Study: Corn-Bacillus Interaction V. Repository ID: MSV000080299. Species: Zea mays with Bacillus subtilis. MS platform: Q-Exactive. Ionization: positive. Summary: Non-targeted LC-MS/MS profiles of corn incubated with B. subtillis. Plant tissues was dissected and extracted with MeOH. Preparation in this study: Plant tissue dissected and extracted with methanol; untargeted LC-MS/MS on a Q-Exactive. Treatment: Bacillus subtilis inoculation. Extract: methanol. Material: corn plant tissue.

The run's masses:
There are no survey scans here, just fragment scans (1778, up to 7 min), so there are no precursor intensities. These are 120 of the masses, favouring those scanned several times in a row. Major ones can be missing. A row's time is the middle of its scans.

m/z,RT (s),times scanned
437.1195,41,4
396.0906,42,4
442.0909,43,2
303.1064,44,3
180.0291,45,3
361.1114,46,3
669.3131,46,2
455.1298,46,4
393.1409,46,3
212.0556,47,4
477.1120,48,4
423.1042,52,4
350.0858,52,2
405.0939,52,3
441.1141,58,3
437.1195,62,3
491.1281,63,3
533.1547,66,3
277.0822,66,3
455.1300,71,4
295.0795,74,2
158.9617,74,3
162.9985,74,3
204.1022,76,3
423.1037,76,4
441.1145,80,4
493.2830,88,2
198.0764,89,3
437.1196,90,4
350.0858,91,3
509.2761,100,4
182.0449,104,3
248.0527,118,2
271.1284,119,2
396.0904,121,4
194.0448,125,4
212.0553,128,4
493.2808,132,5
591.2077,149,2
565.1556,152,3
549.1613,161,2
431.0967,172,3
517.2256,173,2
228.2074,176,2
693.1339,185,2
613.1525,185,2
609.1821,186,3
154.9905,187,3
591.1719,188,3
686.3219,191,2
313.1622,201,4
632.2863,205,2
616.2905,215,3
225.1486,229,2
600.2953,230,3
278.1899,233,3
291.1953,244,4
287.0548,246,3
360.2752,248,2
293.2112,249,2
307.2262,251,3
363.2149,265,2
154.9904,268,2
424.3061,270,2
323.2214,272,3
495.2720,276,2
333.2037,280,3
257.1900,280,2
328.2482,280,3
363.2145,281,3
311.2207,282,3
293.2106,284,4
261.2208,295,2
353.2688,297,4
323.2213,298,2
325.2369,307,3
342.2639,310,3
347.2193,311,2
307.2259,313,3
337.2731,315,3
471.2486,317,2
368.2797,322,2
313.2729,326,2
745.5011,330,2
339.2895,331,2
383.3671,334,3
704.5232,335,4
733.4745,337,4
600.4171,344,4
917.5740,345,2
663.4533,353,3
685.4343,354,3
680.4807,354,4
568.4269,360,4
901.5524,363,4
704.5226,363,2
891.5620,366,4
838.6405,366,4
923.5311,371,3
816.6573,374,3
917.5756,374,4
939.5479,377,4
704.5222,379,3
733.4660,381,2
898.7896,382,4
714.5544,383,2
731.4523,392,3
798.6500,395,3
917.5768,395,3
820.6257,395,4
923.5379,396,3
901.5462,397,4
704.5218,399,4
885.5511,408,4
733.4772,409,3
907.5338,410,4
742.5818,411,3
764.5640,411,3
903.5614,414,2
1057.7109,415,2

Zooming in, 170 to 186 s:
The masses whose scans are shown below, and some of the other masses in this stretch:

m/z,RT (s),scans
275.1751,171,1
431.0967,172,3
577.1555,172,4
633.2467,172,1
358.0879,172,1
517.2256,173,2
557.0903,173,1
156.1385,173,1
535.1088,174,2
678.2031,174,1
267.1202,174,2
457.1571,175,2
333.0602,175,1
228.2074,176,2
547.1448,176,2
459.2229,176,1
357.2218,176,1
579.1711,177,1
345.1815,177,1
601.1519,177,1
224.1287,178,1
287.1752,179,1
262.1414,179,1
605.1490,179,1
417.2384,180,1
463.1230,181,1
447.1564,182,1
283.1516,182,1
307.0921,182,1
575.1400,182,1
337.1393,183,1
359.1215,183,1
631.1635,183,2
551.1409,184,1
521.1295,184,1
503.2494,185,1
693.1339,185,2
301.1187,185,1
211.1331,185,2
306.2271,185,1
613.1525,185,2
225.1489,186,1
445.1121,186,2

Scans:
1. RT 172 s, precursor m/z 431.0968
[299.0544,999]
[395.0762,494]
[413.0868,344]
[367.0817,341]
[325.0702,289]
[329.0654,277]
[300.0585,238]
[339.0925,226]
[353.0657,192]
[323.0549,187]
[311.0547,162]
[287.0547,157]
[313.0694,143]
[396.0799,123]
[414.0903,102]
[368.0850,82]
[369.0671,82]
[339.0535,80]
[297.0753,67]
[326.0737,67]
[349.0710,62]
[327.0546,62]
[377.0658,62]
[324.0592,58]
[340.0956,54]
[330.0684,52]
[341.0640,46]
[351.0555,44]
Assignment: The ion is C21H19O10+. Class: Flavonoids.
Peak assignments: 413.0868 = C21H17O9+ (loss of H2O) | 395.0762 = C21H15O8+ (loss of 2 H2O) | 377.0658 = C21H13O7+ (loss of 3 H2O) | 367.0817 = C20H15O7+ (loss of CH2O2 + H2O) | 353.0657 = C19H13O7+ (loss of C2H6O3) | 349.0710 = C20H13O6+ | 341.0640 = C18H13O7+ (loss of C3H6O3) | 329.0654 = C17H13O7+ | 325.0702 = C18H13O6+ | 323.0549 = C18H11O6+ | 313.0694 = C17H13O6+ | 311.0547 = C17H11O6+ | 299.0544 = C16H11O6+ | 297.0753 = C17H13O5+ | 287.0547 = C15H11O6+

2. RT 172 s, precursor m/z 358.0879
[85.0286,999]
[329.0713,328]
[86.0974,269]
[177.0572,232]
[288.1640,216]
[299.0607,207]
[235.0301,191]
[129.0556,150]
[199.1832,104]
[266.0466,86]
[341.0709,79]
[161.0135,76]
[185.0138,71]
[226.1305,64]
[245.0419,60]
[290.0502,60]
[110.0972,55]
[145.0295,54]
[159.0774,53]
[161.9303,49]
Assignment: Low-mass fragments fit 129.0556 C6H9O3+, 110.0972 C7H12N+, 86.0974 C5H12N+, 85.0286 C4H5O2+. No formula scored well. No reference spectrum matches.

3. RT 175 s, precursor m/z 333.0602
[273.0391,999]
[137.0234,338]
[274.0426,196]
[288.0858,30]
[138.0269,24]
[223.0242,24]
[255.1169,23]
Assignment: Likely formula C16H12O8 ([M+H]+, ion C16H13O8+).
Ranked candidates for C16H12O8 [M+H]+: COC(=O)C12Oc3cccc(O)c3C(=O)C1=C(O)OC=C(C)C2=O 0.13 | COC1(C(=O)c2ccc(O)c(O)c2)Oc2cc(O)cc(O)c2C1=O 0.04 | Xanthepinone, COC(=O)C1(O)C(=O)C(C)=COc2oc3cccc(O)c3c(=O)c21 0.03 | something else 0.80
Peak assignments: 273.0391 = C14H9O6+ (loss of C2H4O2) | 137.0234 = C7H5O3+

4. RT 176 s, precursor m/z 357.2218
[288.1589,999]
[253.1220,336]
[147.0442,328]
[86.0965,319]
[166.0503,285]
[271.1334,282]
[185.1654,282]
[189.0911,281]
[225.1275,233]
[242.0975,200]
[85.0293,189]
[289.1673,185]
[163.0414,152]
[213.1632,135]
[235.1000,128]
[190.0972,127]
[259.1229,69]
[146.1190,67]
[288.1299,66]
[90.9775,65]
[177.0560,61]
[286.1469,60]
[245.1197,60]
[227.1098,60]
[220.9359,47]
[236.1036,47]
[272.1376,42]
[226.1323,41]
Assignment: Low-mass fragments fit 86.0965 C5H12N+, 85.0293 C4H5O2+. No formula scored well. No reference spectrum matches.

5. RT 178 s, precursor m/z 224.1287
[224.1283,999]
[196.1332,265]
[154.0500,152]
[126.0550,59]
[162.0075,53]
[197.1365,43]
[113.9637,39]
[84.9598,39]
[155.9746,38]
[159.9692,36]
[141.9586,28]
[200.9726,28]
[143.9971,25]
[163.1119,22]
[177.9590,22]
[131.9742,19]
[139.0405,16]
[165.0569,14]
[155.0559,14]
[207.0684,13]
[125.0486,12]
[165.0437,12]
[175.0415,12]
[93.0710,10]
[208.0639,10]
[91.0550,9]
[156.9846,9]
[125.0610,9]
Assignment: Ion formula probably C12H18NO3+.
Peak assignments: 224.1283 = precursor | 196.1332 = C11H18NO2+ (loss of CO) | 163.1119 = C11H15O+ (loss of CH3NO2) | 154.0500 = C7H8NO3+ (loss of C5H10) | 126.0550 = C6H8NO2+ (loss of C6H10O)

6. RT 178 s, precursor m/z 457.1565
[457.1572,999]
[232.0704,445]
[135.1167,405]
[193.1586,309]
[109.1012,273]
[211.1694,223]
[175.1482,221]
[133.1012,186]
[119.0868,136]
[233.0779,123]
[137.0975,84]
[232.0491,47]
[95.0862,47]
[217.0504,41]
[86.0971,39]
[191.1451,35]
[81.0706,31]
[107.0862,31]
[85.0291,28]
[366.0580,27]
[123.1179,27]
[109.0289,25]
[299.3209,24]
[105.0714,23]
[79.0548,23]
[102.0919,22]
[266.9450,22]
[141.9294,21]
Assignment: Low-mass fragments fit 135.1167 C10H15+, 133.1012 C10H13+, 109.1012 C8H13+, 109.0289 C6H5O2+, 107.0862 C8H11+, 95.0862 C7H11+, 86.0971 C5H12N+, 85.0291 C4H5O2+, 81.0706 C6H9+, 79.0548 C6H7+. No formula scored well. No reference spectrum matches.

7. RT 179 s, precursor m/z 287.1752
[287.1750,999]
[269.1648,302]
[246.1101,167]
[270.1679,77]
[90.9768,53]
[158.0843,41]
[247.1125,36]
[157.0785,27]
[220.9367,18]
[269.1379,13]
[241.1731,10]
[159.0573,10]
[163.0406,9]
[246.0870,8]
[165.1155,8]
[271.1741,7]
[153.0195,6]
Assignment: Ion formula probably C17H23N2O2+.
Peak assignments: 287.1750 = precursor | 269.1648 = C17H21N2O+ (loss of H2O) | 158.0843 = C10H10N2+•

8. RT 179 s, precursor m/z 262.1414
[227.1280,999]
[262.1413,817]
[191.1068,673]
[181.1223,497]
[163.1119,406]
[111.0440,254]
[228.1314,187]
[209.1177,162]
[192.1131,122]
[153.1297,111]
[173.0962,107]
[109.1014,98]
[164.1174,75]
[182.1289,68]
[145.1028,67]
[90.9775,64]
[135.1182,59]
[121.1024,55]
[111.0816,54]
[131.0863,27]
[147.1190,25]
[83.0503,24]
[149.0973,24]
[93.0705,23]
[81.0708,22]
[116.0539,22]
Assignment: The ion is C13H21NNaO3+. This ion alone may not settle the call.
Peak assignments: 262.1413 = precursor | 209.1177 = C12H17O3+ (loss of CH4NNa) | 191.1068 = C12H15O2+ | 181.1223 = C11H17O2+ (loss of C2H4NNaO) | 173.0962 = C12H13O+ | 163.1119 = C11H15O+ (loss of C2H6NNaO2) | 111.0440 = C6H7O2+ | 109.1014 = C8H13+

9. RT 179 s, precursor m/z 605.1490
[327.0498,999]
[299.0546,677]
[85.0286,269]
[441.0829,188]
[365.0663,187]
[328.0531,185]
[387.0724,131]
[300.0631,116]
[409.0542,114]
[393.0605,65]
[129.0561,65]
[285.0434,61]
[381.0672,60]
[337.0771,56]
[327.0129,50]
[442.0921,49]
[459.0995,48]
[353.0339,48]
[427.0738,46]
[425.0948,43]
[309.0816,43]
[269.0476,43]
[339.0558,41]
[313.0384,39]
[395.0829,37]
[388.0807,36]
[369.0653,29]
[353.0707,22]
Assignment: Likely formula C28H28O15 ([M+H]+, ion C28H29O15+). Class: Naphthacenes.
Ranked candidates for C28H28O15 [M+H]+: 8-demethyl-8-rhamnosyl-tetracenomycin C, COC(=O)c1c(OC2OC(C)C(O)C(O)C2O)cc2cc3c(c(O)c2c1C)C(=O)C1(O)C(=O)C=C(OC)C(O)C1(O)C3=O 0.44 | something else 0.56
Peak assignments: 441.0829 = C22H17O10+ | 427.0738 = C14H19O15+ | 425.0948 = C15H21O14+ | 409.0542 = C21H13O9+ | 393.0605 = C21H13O8+ | 387.0724 = C19H15O9+ | 381.0672 = C13H17O13+ | 365.0663 = C20H13O7+ | 353.0339 = C11H13O13+ | 339.0558 = C11H15O12+ | 337.0771 = C12H17O11+ | 327.0498 = C17H11O7+ | 309.0816 = C11H17O10+ | 300.0631 = C16H12O6+• | 299.0546 = C16H11O6+ | 85.0286 = C4H5O2+

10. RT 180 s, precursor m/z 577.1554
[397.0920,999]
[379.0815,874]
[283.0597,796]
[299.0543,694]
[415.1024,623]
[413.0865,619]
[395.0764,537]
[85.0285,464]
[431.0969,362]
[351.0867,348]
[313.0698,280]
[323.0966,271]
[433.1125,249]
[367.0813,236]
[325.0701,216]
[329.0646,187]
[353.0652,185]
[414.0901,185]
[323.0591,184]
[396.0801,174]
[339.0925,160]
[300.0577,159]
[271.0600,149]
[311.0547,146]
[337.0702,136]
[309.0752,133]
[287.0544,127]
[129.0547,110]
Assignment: Likely formula C27H28O14 ([M+H]+, ion C27H29O14+). Class: Flavonoids.
Peak assignments: 433.1125 = C21H21O10+ | 431.0969 = C21H19O10+ | 415.1024 = C21H19O9+ | 413.0865 = C21H17O9+ | 397.0920 = C21H17O8+ | 395.0764 = C21H15O8+ | 379.0815 = C21H15O7+ | 367.0813 = C20H15O7+ | 353.0652 = C19H13O7+ | 351.0867 = C20H15O6+ | 339.0925 = C12H19O11+ | 337.0702 = C19H13O6+ | 329.0646 = C17H13O7+ | 325.0701 = C18H13O6+ | 323.0966 = C12H19O10+ | 323.0591 = C11H15O11+ | 313.0698 = C17H13O6+ | 311.0547 = C17H11O6+ | 309.0752 = C18H13O5+ | 299.0543 = C16H11O6+ | 287.0544 = C15H11O6+ | 283.0597 = C16H11O5+ | 271.0600 = C15H11O5+ | 129.0547 = C6H9O3+ | 85.0285 = C4H5O2+

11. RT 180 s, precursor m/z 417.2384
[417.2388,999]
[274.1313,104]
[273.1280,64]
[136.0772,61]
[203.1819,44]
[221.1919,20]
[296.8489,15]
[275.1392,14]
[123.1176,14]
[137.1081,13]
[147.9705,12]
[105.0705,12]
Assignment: Low-mass fragments fit 137.1081 C8H13N2+, 123.1176 C9H15+, 105.0705 C8H9+. No formula scored well. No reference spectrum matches.

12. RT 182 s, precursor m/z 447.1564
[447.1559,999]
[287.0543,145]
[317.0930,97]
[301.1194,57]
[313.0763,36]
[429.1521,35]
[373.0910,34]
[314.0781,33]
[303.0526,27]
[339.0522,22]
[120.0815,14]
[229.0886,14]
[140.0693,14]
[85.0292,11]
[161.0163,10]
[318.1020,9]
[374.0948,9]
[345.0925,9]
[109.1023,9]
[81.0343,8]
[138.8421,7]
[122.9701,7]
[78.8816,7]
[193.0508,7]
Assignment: Likely formula C20H28N2O6S ([M+Na]+, ion C20H28N2NaO6S+). This scan alone may not settle the call.
Peak assignments: 447.1559 = precursor | 345.0925 = C17H17N2O4S+ | 318.1020 = C13H20NO6S+ | 317.0930 = C14H18N2NaO3S+ | 303.0526 = C13H14NNaO4S+• | 229.0886 = C11H17O3S+ | 120.0815 = C8H10N+ | 85.0292 = C4H5O2+ | 81.0343 = C5H5O+

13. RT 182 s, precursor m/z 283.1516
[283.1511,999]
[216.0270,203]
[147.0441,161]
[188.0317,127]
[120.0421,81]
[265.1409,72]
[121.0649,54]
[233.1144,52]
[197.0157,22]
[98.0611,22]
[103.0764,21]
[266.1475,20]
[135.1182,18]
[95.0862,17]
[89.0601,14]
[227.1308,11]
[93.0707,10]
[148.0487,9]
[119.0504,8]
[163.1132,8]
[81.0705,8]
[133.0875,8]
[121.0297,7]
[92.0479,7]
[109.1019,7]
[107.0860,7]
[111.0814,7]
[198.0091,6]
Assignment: Ion formula probably C13H24NaO5+.

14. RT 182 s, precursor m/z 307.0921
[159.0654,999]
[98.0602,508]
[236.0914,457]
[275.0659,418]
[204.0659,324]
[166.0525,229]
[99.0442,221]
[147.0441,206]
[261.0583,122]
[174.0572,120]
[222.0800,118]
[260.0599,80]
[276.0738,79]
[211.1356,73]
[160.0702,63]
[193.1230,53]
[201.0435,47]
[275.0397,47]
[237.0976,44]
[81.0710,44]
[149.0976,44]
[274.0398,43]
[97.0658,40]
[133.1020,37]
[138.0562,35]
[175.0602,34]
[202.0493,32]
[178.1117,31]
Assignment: Neutral losses: CH4O to 275.0659. Tentative formulas, best first: C14H15N2O6+, score 0.63. If right, neutral C14H14N2O6, [M+H]+. Assuming C14H15N2O6+: assigned product ions: 275.0659 C13H11N2O5+, 236.0914 C12H14NO4+, 204.0659 C11H10NO3+, 159.0654 C7H11O4+, 147.0441 C9H7O2+, 99.0442 C5H7O2+, 98.0602 C5H8NO+. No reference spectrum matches.

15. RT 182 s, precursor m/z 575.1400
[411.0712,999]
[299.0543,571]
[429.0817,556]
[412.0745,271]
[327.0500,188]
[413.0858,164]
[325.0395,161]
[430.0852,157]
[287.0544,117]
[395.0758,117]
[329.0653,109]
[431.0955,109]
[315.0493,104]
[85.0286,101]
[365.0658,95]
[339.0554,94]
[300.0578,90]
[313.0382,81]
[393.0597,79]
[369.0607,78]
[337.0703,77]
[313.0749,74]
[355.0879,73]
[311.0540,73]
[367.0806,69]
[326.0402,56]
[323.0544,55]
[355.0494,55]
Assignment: Likely formula C27H26O14 ([M+H]+, ion C27H27O14+). Class: Flavonoids.
Peak assignments: 431.0955 = C21H19O10+ | 429.0817 = C21H17O10+ | 413.0858 = C21H17O9+ | 411.0712 = C21H15O9+ | 395.0758 = C21H15O8+ | 393.0597 = C21H13O8+ | 369.0607 = C19H13O8+ | 367.0806 = C20H15O7+ | 365.0658 = C20H13O7+ | 355.0879 = C12H19O12+ | 355.0494 = C11H15O13+ | 339.0554 = C11H15O12+ | 337.0703 = C19H13O6+ | 329.0653 = C17H13O7+ | 327.0500 = C17H11O7+ | 325.0395 = C10H13O12+ | 323.0544 = C18H11O6+ | 315.0493 = C16H11O7+ | 313.0749 = C10H17O11+ | 313.0382 = C9H13O12+ | 311.0540 = C17H11O6+ | 299.0543 = C16H11O6+ | 287.0544 = C15H11O6+ | 85.0286 = C4H5O2+

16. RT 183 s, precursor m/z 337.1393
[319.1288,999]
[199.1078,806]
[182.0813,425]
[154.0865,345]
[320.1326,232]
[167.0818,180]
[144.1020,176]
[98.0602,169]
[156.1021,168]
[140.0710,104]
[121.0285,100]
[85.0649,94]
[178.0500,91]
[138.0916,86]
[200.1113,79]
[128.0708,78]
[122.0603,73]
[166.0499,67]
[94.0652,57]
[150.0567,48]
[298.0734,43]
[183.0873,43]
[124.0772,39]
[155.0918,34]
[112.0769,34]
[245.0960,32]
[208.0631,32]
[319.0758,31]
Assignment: Neutral losses: H2O to 319.1288. Tentative formulas, best first: C16H21N2O6+, score 0.87. If right, neutral C16H20N2O6, [M+H]+. Assuming C16H21N2O6+: assigned ions: 319.1288 C16H19N2O5+, 199.1078 C9H15N2O3+, 182.0813 C9H12NO3+, 178.0500 C9H8NO3+, 167.0818 C8H11N2O2+, 166.0499 C8H8NO3+, 156.1021 C8H14NO2+, 154.0865 C8H12NO2+, 144.1020 C7H14NO2+, 140.0710 C7H10NO2+, 138.0916 C8H12NO+, 128.0708 C6H10NO2+, 122.0603 C7H8NO+, 121.0285 C7H5O2+, 98.0602 C5H8NO+, 94.0652 C6H8N+, 85.0649 C5H9O+. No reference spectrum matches.

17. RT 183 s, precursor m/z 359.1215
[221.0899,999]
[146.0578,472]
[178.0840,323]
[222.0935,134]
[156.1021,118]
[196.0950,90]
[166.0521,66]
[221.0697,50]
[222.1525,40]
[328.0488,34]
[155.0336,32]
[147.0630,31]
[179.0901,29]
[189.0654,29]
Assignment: No formula scored well. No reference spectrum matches.

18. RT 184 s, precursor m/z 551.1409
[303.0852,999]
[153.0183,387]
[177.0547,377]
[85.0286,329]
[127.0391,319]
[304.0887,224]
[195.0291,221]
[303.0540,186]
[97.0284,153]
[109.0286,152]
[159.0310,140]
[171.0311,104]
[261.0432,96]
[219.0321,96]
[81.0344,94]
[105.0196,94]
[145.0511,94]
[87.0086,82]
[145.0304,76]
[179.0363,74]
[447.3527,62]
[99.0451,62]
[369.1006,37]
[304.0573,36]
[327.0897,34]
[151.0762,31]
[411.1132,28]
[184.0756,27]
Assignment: Low-mass fragments fit 109.0286 C6H5O2+, 99.0451 C5H7O2+, 87.0086 C3H3O3+, 85.0286 C4H5O2+, 81.0344 C5H5O+. No formula scored well. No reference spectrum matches. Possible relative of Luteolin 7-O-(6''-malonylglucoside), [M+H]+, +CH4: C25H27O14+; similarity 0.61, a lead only.

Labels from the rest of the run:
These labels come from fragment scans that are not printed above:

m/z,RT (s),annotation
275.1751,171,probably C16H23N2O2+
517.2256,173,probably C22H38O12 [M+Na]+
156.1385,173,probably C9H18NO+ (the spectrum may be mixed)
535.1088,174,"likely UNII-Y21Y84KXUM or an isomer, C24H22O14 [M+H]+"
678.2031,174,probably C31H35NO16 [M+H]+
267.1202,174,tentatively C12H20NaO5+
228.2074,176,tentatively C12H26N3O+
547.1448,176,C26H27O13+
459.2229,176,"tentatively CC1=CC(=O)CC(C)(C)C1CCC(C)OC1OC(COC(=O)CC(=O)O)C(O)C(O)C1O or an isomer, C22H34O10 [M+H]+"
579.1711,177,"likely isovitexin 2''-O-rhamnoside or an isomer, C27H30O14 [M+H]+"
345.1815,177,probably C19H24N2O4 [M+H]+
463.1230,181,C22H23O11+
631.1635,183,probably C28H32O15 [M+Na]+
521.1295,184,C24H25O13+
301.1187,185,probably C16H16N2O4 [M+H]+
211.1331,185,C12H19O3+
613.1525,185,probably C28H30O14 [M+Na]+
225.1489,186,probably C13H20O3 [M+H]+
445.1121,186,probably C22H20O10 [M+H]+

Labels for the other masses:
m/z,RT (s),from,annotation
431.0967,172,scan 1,C21H19O10+
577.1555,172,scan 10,probably C27H28O14 [M+H]+
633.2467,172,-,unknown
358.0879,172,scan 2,unknown
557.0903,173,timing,probably [M+Na]+ of the molecule that gives 535.1088 (likely UNII-Y21Y84KXUM or an isomer)
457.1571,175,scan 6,unknown
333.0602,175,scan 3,probably C16H12O8 [M+H]+
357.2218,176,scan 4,unknown
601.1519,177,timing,probably [M+Na]+ of the molecule that gives 579.1711 (likely isovitexin 2''-O-rhamnoside or an isomer)
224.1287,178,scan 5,tentatively C12H18NO3+
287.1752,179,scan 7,tentatively C17H23N2O2+
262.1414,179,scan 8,probably C13H21NNaO3+
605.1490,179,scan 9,probably C28H28O15 [M+H]+
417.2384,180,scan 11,unknown
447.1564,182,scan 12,probably C20H28N2O6S [M+Na]+
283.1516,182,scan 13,tentatively C13H24NaO5+
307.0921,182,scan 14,unknown
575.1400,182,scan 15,probably C27H26O14 [M+H]+
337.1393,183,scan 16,unknown
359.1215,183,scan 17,unknown
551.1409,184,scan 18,unknown
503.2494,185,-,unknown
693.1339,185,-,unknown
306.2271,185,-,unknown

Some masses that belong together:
- At 174 s, 2 masses probably come from one molecule, likely UNII-Y21Y84KXUM or an isomer (C24H22O14): 535.1088 [M+H]+ and 557.0903 [M+Na]+.
- At 177 s, 2 masses probably come from one molecule, likely isovitexin 2''-O-rhamnoside or an isomer (C27H30O14): 579.1711 [M+H]+ and 601.1519 [M+Na]+.